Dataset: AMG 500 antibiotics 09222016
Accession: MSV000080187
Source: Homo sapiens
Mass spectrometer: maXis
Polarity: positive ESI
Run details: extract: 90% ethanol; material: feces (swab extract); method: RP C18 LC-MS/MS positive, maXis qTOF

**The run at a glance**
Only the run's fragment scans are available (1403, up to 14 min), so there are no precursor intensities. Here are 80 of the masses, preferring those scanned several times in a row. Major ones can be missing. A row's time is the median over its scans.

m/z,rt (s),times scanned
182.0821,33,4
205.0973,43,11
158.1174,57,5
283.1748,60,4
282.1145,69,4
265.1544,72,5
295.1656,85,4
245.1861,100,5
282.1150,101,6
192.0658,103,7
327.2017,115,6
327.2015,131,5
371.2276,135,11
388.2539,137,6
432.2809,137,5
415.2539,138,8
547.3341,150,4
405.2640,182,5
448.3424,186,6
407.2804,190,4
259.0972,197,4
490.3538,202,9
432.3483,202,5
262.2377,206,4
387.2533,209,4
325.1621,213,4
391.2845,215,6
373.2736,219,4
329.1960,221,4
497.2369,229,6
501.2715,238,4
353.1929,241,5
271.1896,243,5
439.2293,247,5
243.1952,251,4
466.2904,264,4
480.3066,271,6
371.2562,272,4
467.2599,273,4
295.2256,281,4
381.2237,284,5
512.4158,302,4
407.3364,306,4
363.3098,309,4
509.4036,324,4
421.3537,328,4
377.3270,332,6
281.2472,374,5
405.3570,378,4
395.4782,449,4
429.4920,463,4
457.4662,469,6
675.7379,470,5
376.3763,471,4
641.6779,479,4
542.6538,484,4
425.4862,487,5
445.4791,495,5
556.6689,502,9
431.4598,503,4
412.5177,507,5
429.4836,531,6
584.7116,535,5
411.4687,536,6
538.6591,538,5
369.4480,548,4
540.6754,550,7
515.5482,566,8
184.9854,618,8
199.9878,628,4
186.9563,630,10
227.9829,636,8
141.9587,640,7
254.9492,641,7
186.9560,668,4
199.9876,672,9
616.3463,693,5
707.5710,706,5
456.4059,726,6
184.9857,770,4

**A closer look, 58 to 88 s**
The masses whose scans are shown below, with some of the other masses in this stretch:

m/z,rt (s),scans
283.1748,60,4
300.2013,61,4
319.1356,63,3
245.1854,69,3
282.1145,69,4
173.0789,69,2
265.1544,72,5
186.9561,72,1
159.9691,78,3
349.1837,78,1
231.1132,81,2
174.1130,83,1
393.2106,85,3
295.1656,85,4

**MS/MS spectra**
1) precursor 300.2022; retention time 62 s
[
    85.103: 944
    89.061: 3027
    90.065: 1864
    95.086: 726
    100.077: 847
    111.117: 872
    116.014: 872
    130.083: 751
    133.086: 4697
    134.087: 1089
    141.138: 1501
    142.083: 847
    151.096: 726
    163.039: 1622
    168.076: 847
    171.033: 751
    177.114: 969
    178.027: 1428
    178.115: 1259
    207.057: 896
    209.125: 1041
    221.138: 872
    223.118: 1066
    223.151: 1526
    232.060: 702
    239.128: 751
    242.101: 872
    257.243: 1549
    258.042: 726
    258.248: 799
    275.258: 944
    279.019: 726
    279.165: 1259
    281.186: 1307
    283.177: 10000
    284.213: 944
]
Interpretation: Best ion formula, uncertain: C12H30NO7+. This ion alone may not settle the call.

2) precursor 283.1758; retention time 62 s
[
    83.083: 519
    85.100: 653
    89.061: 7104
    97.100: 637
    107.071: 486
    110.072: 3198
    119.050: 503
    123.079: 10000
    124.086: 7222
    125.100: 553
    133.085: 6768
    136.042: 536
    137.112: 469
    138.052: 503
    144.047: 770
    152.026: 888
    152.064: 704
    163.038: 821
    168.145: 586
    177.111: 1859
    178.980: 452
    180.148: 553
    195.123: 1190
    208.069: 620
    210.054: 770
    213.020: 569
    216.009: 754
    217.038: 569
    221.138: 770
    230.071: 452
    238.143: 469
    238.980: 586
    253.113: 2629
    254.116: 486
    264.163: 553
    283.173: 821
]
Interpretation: [M+H]+ of C12H26O7; best candidate, uncertain: Hexaethylene glycol, OCCOCCOCCOCCOCCOCCO.

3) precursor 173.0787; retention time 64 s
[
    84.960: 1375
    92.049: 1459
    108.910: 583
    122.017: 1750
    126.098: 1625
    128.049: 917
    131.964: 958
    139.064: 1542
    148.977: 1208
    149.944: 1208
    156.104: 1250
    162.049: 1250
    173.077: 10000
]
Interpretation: Best ion formula, uncertain: C6H14NaO4+. This ion alone may not settle the call.

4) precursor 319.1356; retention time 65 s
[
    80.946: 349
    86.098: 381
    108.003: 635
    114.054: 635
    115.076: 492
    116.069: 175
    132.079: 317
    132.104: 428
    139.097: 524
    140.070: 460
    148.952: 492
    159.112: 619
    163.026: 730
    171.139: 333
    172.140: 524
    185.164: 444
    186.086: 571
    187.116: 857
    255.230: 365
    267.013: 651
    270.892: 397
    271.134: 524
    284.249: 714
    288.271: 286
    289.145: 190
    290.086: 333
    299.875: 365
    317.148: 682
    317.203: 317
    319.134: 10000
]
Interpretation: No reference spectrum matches. Formula: undetermined. Mass differences fit CH4S to 271.134. Small ions: 171.139 C10H19O2+, 116.069 C5H10NO2+, 115.076 C6H11O2+, 114.054 C5H8NO2+.

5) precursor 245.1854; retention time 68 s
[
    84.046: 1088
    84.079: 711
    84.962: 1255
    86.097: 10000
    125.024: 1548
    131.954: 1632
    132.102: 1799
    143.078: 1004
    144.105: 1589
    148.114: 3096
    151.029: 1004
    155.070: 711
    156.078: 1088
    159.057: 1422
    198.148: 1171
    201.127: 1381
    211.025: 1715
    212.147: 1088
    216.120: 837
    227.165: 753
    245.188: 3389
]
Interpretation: Likely formula C12H24N2O3 ([M+H]+, ion C12H25N2O3+). Confidence 0.88. Class: Carboxylic acids and derivatives.
Candidates for C12H24N2O3 [M+H]+, with the chance of each: Leucylleucine, CC(C)CC(N)C(=O)NC(CC(C)C)C(=O)O, p=0.13 | H-Leu-Ile-OH, CCC(C)C(NC(=O)C(N)CC(C)C)C(=O)O, p=0.05 | not listed, p=0.82
Annotated peaks: 84.046 C4H6NO+ (C8H19NO2 lost) | 84.079 C5H10N+ (C7H15NO3 lost) | 86.097 C5H12N+ (C7H13NO3 lost) | 125.024 C6H5O3+ | 132.102 C6H14NO2+ (C6H11NO lost) | 198.148 C11H20NO2+ (CH5NO lost) | 245.188 precursor

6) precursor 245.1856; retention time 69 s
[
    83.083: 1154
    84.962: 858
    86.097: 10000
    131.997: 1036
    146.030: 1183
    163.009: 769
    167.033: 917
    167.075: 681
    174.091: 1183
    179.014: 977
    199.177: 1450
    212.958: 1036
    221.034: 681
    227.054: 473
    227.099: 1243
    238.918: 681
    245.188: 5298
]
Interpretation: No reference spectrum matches. Formula candidates: C12H25N2O3+ 0.12. Small ions: 86.097 C5H12N+. Possible markers: 86.097 (leucine or isoleucine immonium).

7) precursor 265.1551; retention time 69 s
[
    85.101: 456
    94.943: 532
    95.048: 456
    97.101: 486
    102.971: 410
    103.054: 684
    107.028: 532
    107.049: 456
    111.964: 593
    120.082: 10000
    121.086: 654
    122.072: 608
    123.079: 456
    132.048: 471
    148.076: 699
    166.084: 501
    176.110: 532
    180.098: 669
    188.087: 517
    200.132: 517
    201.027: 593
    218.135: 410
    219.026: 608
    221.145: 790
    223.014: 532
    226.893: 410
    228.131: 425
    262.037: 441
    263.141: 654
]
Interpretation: Likely formula C14H20N2O3 ([M+H]+, ion C14H21N2O3+). Confidence 0.91. Class: Carboxylic acids and derivatives.
Candidates for C14H20N2O3 [M+H]+, with the chance of each: 2-(butylcarbamoylamino)-3-phenylpropanoic acid, CCCCNC(=O)NC(Cc1ccccc1)C(=O)O, p=0.15 | not listed, p=0.85
Annotated peaks: 85.101 C6H13+ (C8H8N2O3 lost) | 95.048 C6H7O+ (C8H14N2O2 lost) | 97.101 C7H13+ (C7H8N2O3 lost) | 103.054 C8H7+ (C6H14N2O3 lost) | 107.049 C7H7O+ (C7H14N2O2 lost) | 120.082 C8H10N+ (C6H11NO3 lost) | 123.079 C8H11O+ (C6H10N2O2 lost) | 148.076 C9H10NO+ (C5H11NO2 lost)

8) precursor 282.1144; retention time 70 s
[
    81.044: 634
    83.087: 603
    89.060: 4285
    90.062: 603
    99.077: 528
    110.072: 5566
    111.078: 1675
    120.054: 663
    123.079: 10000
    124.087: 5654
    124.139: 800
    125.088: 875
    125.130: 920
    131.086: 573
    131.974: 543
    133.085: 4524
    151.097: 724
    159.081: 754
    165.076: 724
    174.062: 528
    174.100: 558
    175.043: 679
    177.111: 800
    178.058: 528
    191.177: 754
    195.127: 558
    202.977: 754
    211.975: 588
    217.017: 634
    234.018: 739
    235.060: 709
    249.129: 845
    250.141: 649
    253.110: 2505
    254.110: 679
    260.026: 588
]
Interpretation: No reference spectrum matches. Formula: undetermined. Small ions: 131.086 C10H11+, 89.060 C4H9O2+. Possible markers: 89.060 (polyethylene glycol unit).

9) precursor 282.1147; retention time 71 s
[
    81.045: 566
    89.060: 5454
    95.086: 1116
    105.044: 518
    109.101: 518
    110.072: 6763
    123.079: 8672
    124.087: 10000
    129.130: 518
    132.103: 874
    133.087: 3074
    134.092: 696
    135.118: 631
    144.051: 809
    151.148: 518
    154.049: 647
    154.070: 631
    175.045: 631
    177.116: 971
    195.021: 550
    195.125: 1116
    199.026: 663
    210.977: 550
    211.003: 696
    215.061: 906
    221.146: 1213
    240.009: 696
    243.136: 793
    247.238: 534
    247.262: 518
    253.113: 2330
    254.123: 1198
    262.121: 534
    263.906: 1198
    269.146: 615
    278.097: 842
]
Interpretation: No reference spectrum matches. Formula: undetermined. Small ions: 151.148 C11H19+, 132.103 C6H14NO2+, 109.101 C8H13+, 95.086 C7H11+, 89.060 C4H9O2+, 81.045 C4H5N2+. Possible markers: 89.060 (polyethylene glycol unit).

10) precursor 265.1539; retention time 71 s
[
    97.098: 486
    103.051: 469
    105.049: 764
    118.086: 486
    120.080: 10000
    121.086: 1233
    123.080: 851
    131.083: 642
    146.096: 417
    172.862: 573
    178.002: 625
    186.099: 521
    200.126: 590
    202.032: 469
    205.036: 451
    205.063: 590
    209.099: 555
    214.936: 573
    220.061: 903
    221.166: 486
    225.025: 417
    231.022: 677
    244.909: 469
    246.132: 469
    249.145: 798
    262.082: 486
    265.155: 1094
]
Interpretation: Likely formula C14H20N2O3 ([M+H]+, ion C14H21N2O3+). Confidence 0.92. Class: Carboxylic acids and derivatives.
Candidates for C14H20N2O3 [M+H]+, with the chance of each: Phenylalanylvaline, CC(C)C(NC(=O)C(N)Cc1ccccc1)C(=O)O, p=0.15 | not listed, p=0.85
Annotated peaks: 103.051 C3H7N2O2+ (C11H14O lost) | 118.086 C5H12NO2+ (C9H9NO lost) | 120.080 C8H10N+ (C6H11NO3 lost) | 121.086 C5H13O3+ (C9H8N2 lost) | 123.080 C8H11O+ (C6H10N2O2 lost) | 146.096 C10H12N+ (C4H9NO3 lost) | 221.166 C13H21N2O+ (CO2 lost) | 265.155 precursor

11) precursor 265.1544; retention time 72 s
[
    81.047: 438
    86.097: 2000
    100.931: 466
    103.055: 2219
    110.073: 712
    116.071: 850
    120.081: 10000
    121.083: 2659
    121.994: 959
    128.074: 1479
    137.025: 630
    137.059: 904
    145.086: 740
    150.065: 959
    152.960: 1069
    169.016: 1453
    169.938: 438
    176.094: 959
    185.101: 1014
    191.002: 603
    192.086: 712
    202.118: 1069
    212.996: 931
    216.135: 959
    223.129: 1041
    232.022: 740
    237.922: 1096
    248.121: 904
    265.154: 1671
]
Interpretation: Likely formula C14H20N2O3 ([M+H]+, ion C14H21N2O3+). Confidence 0.98. Class: Carboxylic acids and derivatives.
Candidates for C14H20N2O3 [M+H]+, with the chance of each: Phenylalanylvaline, CC(C)C(NC(=O)C(N)Cc1ccccc1)C(=O)O, p=0.10 | not listed, p=0.90
Annotated peaks: 86.097 C5H12N+ (C9H9NO3 lost) | 103.055 C8H7+ (C6H14N2O3 lost) | 116.071 C5H10NO2+ (C9H11NO lost) | 120.081 C8H10N+ (C6H11NO3 lost) | 137.059 C8H9O2+ (C6H12N2O lost) | 145.086 C7H13O3+ (C7H8N2 lost) | 265.154 precursor

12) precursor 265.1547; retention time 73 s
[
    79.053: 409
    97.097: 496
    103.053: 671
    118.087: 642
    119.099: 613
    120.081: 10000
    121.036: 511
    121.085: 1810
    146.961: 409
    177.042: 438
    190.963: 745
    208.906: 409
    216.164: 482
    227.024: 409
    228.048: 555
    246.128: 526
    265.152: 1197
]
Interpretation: Likely formula C14H20N2O3 ([M+H]+, ion C14H21N2O3+). A better scan would help confirm this. Confidence 0.91.
Annotated peaks: 103.053 C8H7+ (C6H14N2O3 lost) | 118.087 C5H12NO2+ (C9H9NO lost) | 120.081 C8H10N+ (C6H11NO3 lost) | 265.152 precursor

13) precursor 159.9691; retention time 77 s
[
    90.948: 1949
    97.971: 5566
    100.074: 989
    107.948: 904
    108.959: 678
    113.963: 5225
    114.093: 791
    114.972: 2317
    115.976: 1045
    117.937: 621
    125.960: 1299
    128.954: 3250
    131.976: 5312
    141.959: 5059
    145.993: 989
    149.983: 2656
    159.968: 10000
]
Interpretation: Reads as inorganic or metal-containing ion. Confidence 0.80.

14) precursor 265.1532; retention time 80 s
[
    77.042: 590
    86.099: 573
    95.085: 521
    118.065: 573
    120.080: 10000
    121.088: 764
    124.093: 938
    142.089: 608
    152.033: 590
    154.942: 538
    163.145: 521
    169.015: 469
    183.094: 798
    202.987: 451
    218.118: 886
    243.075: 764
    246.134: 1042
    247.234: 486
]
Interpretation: Likely formula C14H20N2O3 ([M+H]+, ion C14H21N2O3+). Confidence 0.90. Class: Carboxylic acids and derivatives.
Annotated peaks: 95.085 C7H11+ (C7H10N2O3 lost) | 118.065 C8H8N+ (C6H13NO3 lost) | 120.080 C8H10N+ (C6H11NO3 lost) | 152.033 C7H6NO3+ (C7H15N lost) | 218.118 C13H16NO2+ (CH5NO lost)

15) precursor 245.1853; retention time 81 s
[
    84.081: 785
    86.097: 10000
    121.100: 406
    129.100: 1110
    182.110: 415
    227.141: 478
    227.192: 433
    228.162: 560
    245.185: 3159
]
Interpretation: Likely formula C12H24N2O3 ([M+H]+, ion C12H25N2O3+). Confidence 0.94. Class: Carboxylic acids and derivatives.
Candidates for C12H24N2O3 [M+H]+, with the chance of each: Leucylleucine, CC(C)CC(N)C(=O)NC(CC(C)C)C(=O)O, p=0.07 | H-Leu-Ile-OH, CCC(C)C(NC(=O)C(N)CC(C)C)C(=O)O, p=0.05 | not listed, p=0.88
Annotated peaks: 84.081 C5H10N+ (C7H15NO3 lost) | 86.097 C5H12N+ (C7H13NO3 lost) | 245.185 precursor

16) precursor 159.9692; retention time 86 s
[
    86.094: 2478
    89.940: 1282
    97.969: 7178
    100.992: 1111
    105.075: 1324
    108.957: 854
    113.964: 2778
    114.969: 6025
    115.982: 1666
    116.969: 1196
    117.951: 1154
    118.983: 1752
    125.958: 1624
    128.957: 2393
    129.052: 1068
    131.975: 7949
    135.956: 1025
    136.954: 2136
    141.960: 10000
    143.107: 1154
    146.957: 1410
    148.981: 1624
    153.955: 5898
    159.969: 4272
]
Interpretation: Best ion formula, uncertain: C4H2NO4S+.

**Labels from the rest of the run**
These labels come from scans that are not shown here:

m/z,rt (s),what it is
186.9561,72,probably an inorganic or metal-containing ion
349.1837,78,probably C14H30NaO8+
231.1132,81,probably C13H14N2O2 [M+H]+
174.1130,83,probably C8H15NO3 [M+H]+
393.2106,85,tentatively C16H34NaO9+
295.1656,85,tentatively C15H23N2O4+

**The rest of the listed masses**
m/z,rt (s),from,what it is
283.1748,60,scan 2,"tentatively Hexaethylene glycol, C12H26O7 [M+H]+, usually a lab contaminant"
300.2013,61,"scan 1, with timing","probably [M+NH4]+ of the molecule that gives 283.1748 (tentatively Hexaethylene glycol), usually a lab contaminant"
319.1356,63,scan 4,unassigned
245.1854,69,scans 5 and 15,probably C12H24N2O3 [M+H]+
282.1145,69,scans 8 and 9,unassigned
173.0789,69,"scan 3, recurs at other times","tentatively C6H14NaO4+ (perhaps background, or a peak's tail)"
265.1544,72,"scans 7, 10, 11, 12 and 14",probably C14H20N2O3 [M+H]+
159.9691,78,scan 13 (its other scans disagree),probably an inorganic or metal-containing ion

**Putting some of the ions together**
- At 60 s, 2 masses probably come from one molecule, tentatively Hexaethylene glycol (C12H26O7), usually a lab contaminant: 283.1748 [M+H]+ and 300.2013 [M+NH4]+.